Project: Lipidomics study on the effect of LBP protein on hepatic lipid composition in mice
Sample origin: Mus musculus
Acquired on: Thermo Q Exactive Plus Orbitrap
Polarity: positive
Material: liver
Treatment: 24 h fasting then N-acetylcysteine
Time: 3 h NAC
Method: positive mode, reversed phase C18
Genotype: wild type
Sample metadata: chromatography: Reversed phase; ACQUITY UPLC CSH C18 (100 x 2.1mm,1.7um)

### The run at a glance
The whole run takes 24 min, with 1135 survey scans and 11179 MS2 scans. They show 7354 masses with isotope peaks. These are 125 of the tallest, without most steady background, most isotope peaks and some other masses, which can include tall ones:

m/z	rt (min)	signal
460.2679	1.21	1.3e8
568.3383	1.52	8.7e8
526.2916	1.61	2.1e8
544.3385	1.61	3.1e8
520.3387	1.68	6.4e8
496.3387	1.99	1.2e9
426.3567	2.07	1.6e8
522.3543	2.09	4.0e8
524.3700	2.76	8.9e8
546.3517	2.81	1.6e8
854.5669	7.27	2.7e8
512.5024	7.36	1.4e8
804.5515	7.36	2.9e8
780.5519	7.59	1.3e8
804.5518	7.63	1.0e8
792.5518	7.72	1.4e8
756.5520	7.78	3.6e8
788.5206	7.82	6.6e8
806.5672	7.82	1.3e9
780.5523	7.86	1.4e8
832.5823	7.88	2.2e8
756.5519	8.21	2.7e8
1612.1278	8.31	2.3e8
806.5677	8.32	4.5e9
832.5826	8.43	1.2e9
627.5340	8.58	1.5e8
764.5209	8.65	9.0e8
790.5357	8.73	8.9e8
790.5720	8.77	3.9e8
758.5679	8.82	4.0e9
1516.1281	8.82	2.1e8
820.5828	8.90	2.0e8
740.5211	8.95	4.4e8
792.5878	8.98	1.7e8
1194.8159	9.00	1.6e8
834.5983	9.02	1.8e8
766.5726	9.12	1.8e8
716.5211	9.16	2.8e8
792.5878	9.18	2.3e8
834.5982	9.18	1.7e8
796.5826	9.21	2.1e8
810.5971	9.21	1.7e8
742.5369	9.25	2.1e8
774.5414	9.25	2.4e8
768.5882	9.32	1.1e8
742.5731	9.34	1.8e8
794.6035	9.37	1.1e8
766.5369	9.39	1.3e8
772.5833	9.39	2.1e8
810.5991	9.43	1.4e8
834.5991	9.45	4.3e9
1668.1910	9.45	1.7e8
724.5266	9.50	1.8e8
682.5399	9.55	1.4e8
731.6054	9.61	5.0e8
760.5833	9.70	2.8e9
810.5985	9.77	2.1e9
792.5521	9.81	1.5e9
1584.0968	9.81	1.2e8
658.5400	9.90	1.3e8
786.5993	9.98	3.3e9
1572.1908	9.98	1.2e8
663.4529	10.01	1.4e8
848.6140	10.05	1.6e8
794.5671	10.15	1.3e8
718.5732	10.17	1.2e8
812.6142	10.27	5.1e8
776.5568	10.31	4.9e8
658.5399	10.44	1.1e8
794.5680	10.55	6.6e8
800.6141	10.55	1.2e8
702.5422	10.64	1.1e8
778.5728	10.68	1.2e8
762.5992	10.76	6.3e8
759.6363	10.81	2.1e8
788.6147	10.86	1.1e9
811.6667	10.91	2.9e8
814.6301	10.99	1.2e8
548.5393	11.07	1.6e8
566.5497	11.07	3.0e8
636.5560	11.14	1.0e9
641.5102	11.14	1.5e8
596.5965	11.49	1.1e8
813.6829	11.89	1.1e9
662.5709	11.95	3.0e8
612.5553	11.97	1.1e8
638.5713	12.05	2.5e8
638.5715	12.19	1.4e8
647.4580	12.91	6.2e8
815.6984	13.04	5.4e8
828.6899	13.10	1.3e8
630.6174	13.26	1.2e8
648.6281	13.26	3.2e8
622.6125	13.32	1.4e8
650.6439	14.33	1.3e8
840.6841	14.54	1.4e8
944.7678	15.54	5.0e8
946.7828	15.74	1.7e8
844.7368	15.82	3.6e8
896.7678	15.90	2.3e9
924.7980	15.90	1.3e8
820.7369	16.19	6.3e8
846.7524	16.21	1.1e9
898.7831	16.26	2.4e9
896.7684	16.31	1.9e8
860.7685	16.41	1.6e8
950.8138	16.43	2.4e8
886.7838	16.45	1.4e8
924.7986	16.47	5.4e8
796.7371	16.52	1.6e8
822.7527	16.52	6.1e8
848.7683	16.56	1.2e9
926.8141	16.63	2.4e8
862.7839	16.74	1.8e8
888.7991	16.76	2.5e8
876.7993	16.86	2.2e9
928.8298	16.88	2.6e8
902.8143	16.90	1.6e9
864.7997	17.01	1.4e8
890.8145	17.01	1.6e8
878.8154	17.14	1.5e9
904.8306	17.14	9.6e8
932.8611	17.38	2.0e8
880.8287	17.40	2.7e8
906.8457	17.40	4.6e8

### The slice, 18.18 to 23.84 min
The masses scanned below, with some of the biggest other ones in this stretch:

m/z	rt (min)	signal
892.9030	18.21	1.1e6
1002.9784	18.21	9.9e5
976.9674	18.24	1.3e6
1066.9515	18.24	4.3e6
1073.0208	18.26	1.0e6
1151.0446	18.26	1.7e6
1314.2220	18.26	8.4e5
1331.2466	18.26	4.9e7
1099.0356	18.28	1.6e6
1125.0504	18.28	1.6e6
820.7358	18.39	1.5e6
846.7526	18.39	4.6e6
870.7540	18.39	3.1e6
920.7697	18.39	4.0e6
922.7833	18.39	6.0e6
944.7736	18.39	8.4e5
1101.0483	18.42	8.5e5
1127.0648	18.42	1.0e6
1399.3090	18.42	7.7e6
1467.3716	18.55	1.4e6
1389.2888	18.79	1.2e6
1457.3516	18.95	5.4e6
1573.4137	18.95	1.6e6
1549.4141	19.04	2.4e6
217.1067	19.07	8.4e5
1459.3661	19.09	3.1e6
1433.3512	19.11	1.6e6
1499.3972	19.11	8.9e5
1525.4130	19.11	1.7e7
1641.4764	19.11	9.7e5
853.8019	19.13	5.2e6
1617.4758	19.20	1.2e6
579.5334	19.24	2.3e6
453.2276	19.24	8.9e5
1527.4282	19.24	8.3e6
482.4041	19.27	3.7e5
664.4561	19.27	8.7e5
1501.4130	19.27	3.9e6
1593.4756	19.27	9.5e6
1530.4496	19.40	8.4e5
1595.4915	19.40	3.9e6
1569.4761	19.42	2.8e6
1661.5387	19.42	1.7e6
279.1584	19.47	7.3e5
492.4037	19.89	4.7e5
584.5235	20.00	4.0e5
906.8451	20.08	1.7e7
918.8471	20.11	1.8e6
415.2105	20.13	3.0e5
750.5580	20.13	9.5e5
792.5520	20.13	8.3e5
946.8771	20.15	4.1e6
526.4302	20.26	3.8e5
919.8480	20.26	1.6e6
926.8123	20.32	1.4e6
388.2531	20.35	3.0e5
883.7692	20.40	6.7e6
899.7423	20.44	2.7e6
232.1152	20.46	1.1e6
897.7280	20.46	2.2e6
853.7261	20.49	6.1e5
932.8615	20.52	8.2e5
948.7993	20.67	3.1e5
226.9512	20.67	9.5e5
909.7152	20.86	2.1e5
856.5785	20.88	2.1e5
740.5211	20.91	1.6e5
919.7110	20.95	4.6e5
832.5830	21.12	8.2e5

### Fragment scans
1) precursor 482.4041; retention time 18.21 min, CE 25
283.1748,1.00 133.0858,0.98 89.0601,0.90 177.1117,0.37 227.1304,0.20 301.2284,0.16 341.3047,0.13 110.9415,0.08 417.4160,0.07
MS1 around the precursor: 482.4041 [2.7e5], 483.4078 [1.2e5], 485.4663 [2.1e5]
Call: Ion C25H56NO7+, likely [M+NH4]+ of C25H52O7; structure open.
Candidates for C25H52O7 [M+NH4]+, with the chance of each: CCCCCCCCCCCCCOCCOCCOCCOCCOCCOCCO (0.28); CCCCCCCCCCCC(C)OCCOCCOCCOCCOCCOCCO (in silico) (0.06); other (0.66)
Annotated peaks: 283.1748 C12H27O7+

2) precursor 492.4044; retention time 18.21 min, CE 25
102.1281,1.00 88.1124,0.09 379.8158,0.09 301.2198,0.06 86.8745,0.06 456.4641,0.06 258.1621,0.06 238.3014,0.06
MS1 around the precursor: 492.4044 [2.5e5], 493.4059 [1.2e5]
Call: Fragments with one fitting formula: 102.1281 C6H16N+, 88.1124 C5H14N+. Formula candidates: C30H54NO4+, score 0.45.

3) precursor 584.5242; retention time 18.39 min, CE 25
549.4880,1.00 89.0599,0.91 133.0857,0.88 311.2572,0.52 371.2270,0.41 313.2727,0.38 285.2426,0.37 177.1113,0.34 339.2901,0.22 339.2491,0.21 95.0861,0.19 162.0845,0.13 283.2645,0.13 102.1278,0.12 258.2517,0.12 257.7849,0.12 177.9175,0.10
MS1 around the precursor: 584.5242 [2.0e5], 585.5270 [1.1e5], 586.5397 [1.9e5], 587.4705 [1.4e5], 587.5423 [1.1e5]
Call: Best ion formula, uncertain: C35H70NO5+. The call may need more than this one scan.
Annotated peaks: 549.4880 C35H65O4+; 339.2901 C21H39O3+; 311.2572 C19H35O3+; 285.2426 C17H33O3+; 283.2645 C18H35O2+; 95.0861 C7H11+

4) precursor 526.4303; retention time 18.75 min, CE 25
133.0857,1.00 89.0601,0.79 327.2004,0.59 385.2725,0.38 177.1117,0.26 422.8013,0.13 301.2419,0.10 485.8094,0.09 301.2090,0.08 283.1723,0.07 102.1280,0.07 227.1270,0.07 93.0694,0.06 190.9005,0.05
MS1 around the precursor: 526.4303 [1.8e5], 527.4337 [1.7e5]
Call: Fragments with one fitting formula: 102.1280 C6H16N+, 93.0694 C7H9+, 89.0601 C4H9O2+.

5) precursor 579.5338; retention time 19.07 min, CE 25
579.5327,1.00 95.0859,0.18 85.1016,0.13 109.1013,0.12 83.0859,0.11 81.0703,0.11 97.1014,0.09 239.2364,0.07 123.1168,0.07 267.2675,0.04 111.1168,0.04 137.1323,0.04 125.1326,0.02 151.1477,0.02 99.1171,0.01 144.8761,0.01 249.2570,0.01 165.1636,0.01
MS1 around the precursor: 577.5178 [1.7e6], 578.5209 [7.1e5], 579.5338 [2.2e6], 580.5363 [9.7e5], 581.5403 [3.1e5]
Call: The ion is C37H71O4+.
Annotated peaks: 579.5327 C37H71O4+ precursor; 267.2675 C18H35O+; 249.2570 C18H33+; 239.2364 C16H31O+; 165.1636 C12H21+; 151.1477 C11H19+; 137.1323 C10H17+; 125.1326 C9H17+; 123.1168 C9H15+; 111.1168 C8H15+; 109.1013 C8H13+; 99.1171 C7H15+; 97.1014 C7H13+; 95.0859 C7H11+; 85.1016 C6H13+; 83.0859 C6H11+; 81.0703 C6H9+

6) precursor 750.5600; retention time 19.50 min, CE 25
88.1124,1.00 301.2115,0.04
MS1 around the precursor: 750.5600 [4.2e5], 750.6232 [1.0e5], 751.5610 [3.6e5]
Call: Fragments with one fitting formula: 88.1124 C5H14N+. Formula candidates: C42H76N3O8+, score 0.10.

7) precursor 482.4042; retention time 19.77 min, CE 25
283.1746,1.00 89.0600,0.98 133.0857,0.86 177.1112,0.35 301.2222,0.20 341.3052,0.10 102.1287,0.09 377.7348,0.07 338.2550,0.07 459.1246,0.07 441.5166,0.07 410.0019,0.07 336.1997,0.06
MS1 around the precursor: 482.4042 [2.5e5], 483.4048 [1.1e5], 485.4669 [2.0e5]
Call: Ion C25H56NO7+, likely [M+NH4]+ of C25H52O7; structure open. Likely class: Organooxygen compounds.
Candidates for C25H52O7 [M+NH4]+, with the chance of each: CCCCCCCCCCCCCOCCOCCOCCOCCOCCOCCO (0.28); CCCCCCCCCCCC(C)OCCOCCOCCOCCOCCOCCO (in silico) (0.06); other (0.66)
Annotated peaks: 338.2550 C16H36NO6+; 283.1746 C12H27O7+

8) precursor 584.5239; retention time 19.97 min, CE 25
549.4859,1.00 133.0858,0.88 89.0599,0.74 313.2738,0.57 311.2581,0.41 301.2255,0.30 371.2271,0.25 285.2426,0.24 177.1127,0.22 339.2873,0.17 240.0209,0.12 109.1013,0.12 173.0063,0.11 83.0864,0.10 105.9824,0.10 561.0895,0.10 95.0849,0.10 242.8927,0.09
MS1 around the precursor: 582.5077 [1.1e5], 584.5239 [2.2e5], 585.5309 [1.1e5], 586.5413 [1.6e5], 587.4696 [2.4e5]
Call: Best ion formula, uncertain: C35H70NO5+. The call may need more than this one scan.
Annotated peaks: 313.2738 C19H37O3+; 311.2581 C19H35O3+; 285.2426 C17H33O3+; 109.1013 C8H13+; 95.0849 C7H11+; 83.0864 C6H11+

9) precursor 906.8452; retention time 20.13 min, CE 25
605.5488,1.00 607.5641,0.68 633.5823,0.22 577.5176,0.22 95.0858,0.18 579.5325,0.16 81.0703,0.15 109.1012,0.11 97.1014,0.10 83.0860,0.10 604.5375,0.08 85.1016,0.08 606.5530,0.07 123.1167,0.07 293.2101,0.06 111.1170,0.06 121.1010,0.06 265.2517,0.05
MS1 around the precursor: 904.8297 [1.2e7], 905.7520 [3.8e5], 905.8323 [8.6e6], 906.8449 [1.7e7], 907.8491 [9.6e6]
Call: [M+NH4]+ of TG 54:1, C57H108O6 (rule-based lipid annotation). Only the total of carbons and double bonds is known.
Annotated peaks: 633.5823 C41H77O4+; 605.5488 C39H73O4+; 577.5176 C37H69O4+; 123.1167 C9H15+; 121.1010 C9H13+; 111.1170 C8H15+; 109.1012 C8H13+; 97.1014 C7H13+; 95.0858 C7H11+; 85.1016 C6H13+; 83.0860 C6H11+; 81.0703 C6H9+

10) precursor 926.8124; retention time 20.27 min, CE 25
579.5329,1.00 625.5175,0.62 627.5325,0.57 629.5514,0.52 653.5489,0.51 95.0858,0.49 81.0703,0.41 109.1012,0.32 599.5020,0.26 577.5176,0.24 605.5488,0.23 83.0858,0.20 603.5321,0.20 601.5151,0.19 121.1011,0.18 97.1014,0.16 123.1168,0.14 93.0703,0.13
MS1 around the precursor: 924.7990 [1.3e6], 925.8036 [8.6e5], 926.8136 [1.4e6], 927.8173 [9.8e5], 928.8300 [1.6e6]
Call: The ion is C57H109NNaO6+. This ion alone may not settle the call.
Annotated peaks: 653.5489 C41H74NaO4+; 627.5325 C39H72NaO4+; 625.5175 C39H70NaO4+; 603.5321 C37H72NaO4+; 601.5151 C37H70NaO4+; 599.5020 C37H68NaO4+; 579.5329 C35H72NaO4+; 123.1168 C9H15+; 121.1011 C9H13+; 109.1012 C8H13+; 97.1014 C7H13+; 95.0858 C7H11+; 93.0703 C7H9+; 83.0858 C6H11+; 81.0703 C6H9+

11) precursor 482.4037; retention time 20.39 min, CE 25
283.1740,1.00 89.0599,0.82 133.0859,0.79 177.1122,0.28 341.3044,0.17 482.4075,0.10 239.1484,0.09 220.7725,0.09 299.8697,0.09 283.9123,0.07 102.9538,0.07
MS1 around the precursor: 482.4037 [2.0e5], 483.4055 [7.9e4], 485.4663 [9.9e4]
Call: Ion C25H56NO7+, likely [M+NH4]+ of C25H52O7; structure open.
Candidates for C25H52O7 [M+NH4]+, with the chance of each: CCCCCCCCCCCCCOCCOCCOCCOCCOCCOCCO (0.27); CCCCCCCCCCCC(C)OCCOCCOCCOCCOCCOCCO (in silico) (0.08); other (0.65)
Annotated peaks: 482.4075 C25H56NO7+ precursor; 239.1484 C10H23O6+

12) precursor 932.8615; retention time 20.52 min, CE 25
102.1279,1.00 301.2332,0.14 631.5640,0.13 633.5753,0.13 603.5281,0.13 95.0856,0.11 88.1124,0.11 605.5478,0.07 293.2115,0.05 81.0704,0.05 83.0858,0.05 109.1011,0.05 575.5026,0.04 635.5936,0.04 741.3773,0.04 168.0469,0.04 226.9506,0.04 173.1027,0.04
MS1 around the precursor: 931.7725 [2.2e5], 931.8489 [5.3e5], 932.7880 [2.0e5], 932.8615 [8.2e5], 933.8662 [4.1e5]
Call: The ion is C59H114NO6+.
Annotated peaks: 575.5026 C37H67O4+; 293.2115 C18H29O3+; 109.1011 C8H13+; 95.0856 C7H11+; 83.0858 C6H11+; 81.0704 C6H9+

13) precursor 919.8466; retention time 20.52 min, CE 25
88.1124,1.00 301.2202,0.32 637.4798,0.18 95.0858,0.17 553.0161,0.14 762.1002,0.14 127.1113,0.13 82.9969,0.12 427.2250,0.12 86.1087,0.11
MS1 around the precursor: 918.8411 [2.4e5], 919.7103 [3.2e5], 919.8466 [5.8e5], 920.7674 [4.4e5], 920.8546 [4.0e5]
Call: Fragments with one fitting formula: 95.0858 C7H11+, 88.1124 C5H14N+.

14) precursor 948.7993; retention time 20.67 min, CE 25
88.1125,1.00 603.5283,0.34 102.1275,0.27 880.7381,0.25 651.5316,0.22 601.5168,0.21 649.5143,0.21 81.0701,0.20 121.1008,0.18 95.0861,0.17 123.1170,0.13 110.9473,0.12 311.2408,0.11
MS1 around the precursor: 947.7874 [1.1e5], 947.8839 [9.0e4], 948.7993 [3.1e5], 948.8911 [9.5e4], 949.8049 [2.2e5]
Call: The ion is C61H106NO6+.
Annotated peaks: 880.7381 C56H98NO6+; 123.1170 C9H15+; 121.1008 C9H13+; 95.0861 C7H11+; 81.0701 C6H9+

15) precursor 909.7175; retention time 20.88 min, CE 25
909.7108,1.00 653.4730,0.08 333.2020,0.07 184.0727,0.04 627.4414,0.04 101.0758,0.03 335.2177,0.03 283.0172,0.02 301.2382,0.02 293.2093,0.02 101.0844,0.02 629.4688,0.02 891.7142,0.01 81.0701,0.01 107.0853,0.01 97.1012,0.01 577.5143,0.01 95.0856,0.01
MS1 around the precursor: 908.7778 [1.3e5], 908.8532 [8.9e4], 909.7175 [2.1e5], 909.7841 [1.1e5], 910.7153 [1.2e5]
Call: Fragments with one fitting formula: 107.0853 C8H11+, 97.1012 C7H13+, 95.0856 C7H11+, 81.0701 C6H9+.

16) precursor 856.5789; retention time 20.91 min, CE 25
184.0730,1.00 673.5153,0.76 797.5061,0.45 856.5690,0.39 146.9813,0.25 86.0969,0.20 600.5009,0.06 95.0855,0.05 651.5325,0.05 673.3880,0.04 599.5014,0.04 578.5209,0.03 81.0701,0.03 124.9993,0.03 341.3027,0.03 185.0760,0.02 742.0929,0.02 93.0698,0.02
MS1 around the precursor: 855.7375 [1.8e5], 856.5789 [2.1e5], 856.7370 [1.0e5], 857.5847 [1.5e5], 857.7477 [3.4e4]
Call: Best ion formula, uncertain: C48H84NNaO8P+. This ion alone may not settle the call.
Annotated peaks: 600.5009 C38H66NO4+; 146.9813 C2H5NaO4P+; 95.0855 C7H11+; 86.0969 C5H12N+

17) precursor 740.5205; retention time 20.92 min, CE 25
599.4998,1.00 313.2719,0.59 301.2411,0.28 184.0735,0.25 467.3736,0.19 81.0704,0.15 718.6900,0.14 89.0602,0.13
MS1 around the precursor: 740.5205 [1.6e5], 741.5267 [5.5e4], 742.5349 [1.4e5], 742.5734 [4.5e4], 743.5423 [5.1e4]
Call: The ion is C41H75NO8P+.

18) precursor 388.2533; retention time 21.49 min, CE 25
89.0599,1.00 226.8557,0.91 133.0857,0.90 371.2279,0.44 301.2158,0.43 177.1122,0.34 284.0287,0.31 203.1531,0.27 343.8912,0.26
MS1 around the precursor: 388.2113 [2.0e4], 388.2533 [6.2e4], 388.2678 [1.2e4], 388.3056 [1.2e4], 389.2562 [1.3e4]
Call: [M+NH4]+ of C16H34O9, probably Octaethylene glycol, OCCOCCOCCOCCOCCOCCOCCOCCO.
Candidates for C16H34O9 [M+NH4]+, with the chance of each: Octaethylene glycol, OCCOCCOCCOCCOCCOCCOCCOCCO (0.79); other (0.21)
Annotated peaks: 371.2279 C16H35O9+; 177.1122 C8H17O4+; 133.0857 C6H13O3+; 89.0599 C4H9O2+

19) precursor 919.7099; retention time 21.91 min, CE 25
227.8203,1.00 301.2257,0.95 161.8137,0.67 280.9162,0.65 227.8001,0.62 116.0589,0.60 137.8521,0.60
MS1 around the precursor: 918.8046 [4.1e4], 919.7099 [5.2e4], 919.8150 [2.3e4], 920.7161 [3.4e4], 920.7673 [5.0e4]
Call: Best ion formula, uncertain: C55H101KNaO6+. This ion alone may not settle the call.

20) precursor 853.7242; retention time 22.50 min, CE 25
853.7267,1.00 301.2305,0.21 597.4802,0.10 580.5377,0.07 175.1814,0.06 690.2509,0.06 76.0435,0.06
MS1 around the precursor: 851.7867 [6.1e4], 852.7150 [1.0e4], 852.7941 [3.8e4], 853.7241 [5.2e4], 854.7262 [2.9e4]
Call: Best ion formula, uncertain: C55H97O6+. This scan alone may not settle the call.

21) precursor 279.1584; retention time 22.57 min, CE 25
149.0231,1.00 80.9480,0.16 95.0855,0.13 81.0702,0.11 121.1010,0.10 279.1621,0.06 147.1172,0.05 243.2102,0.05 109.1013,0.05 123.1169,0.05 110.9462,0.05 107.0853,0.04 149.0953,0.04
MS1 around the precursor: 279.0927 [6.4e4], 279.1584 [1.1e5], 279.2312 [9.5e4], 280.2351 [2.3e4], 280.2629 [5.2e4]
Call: Ion C16H23O4+, likely [M+H]+ of C16H22O4; structure open. The spectrum may be mixed.
Annotated peaks: 279.1621 C16H23O4+ precursor; 149.0231 C8H5O3+; 147.1172 C11H15+; 123.1169 C9H15+; 121.1010 C9H13+; 109.1013 C8H13+; 107.0853 C8H11+; 95.0855 C7H11+; 81.0702 C6H9+

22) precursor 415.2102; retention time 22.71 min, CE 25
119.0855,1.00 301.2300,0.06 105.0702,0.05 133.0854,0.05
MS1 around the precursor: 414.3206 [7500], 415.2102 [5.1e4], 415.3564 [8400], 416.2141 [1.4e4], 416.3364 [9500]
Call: Best ion formula, uncertain: C24H31O6+.
Candidates for C24H30O6 [M+H]+, with the chance of each: Dimethyldibenzylidene sorbitol, Cc1ccc(C2OC3COC(c4ccc(C)c(C)c4)OC3C(C(O)CO)O2)cc1C (0.23); CCc1ccc(C2OC3COC(c4ccc(CC)cc4)OC3C(C(O)CO)O2)cc1 (0.05); other (0.72)
Annotated peaks: 119.0855 C9H11+; 105.0702 C8H9+

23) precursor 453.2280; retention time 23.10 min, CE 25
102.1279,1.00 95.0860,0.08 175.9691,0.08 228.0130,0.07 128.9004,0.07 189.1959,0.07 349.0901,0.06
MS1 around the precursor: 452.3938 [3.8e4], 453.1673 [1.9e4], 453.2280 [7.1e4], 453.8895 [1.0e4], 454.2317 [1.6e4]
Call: Fragments with one fitting formula: 102.1279 C6H16N+, 95.0860 C7H11+.

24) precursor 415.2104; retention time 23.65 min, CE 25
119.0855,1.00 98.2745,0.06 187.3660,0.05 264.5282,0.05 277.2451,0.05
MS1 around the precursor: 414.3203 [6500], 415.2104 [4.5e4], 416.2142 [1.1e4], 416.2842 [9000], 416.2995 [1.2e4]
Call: Best ion formula, uncertain: C24H31O6+. This scan alone may not settle the call.
Candidates, with the chance of each: Schizandrin, COc1cc2c(c(OC)c1OC)-c1c(cc(OC)c(OC)c1OC)CC(C)(O)C(C)C2 as [M+H-H2O]+ (0.23); Dimethyldibenzylidene sorbitol, Cc1ccc(C2OC3COC(c4ccc(C)c(C)c4)OC3C(C(O)CO)O2)cc1C as [M+H]+ (0.05); CCc1ccc(C2OC3COC(c4ccc(CC)cc4)OC3C(C(O)CO)O2)cc1 as [M+H]+ (0.03); other (0.69)
Annotated peaks: 119.0855 C9H11+

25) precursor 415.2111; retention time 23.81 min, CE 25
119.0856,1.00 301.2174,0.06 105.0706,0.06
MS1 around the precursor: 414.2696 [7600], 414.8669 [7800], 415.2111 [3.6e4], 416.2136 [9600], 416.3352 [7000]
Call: The ion is C24H31O6+.
Annotated peaks: 301.2174 C20H29O2+; 119.0856 C9H11+; 105.0706 C8H9+

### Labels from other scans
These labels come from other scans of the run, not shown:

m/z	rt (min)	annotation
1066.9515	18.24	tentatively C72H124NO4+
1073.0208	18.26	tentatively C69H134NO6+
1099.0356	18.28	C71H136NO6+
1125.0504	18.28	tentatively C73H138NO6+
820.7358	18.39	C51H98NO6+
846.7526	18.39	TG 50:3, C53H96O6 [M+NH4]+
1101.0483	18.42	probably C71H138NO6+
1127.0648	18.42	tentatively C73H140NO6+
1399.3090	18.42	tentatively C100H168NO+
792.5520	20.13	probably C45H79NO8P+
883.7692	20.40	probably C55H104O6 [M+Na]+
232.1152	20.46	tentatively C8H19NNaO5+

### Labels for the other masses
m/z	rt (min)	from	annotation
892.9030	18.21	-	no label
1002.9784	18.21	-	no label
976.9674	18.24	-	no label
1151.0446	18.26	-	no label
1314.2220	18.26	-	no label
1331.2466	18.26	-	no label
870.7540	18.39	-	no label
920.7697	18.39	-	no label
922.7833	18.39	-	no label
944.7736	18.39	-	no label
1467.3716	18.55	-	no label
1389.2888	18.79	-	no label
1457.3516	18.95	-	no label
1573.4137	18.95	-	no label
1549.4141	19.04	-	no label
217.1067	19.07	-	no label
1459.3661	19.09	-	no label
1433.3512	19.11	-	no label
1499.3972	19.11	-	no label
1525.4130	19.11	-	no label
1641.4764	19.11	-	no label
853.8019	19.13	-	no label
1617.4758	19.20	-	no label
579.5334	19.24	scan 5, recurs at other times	C37H71O4+ (perhaps background, or a peak's tail)
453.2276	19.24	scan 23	no label
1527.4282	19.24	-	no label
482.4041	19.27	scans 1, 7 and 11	probably C25H52O7 [M+NH4]+
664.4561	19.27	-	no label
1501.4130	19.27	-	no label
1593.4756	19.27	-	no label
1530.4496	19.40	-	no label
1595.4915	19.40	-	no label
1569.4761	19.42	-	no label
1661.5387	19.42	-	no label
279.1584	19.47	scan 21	probably C16H22O4 [M+H]+ (the spectrum may be mixed)
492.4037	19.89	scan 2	no label
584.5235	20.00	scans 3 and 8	tentatively C35H70NO5+
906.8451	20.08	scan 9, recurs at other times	TG 54:1, C57H108O6 [M+NH4]+ (perhaps background, or a peak's tail)
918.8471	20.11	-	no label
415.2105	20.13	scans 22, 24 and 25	tentatively C24H31O6+
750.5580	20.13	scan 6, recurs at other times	no label (perhaps background, or a peak's tail)
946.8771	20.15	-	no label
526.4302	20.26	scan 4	no label
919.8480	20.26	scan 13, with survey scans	probably an isotope peak of 918.8471
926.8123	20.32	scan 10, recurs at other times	probably C57H109NNaO6+ (perhaps background, or a peak's tail)
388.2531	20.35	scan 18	likely Octaethylene glycol, C16H34O9 [M+NH4]+, usually a lab contaminant
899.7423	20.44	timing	probably [M+K]+ of the molecule that gives 883.7692 (C55H104O6)
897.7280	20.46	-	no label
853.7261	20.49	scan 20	tentatively C55H97O6+
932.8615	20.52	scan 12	C59H114NO6+
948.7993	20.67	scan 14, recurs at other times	C61H106NO6+ (perhaps background, or a peak's tail)
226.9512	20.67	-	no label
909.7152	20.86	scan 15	no label
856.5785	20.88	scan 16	tentatively C48H84NNaO8P+
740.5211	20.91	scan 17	probably C41H75NO8P+
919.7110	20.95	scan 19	tentatively C55H101KNaO6+
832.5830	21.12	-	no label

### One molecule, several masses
- At 20.40 min, 2 masses probably come from one molecule, C55H104O6: 883.7692 [M+Na]+ and 899.7423 [M+K]+.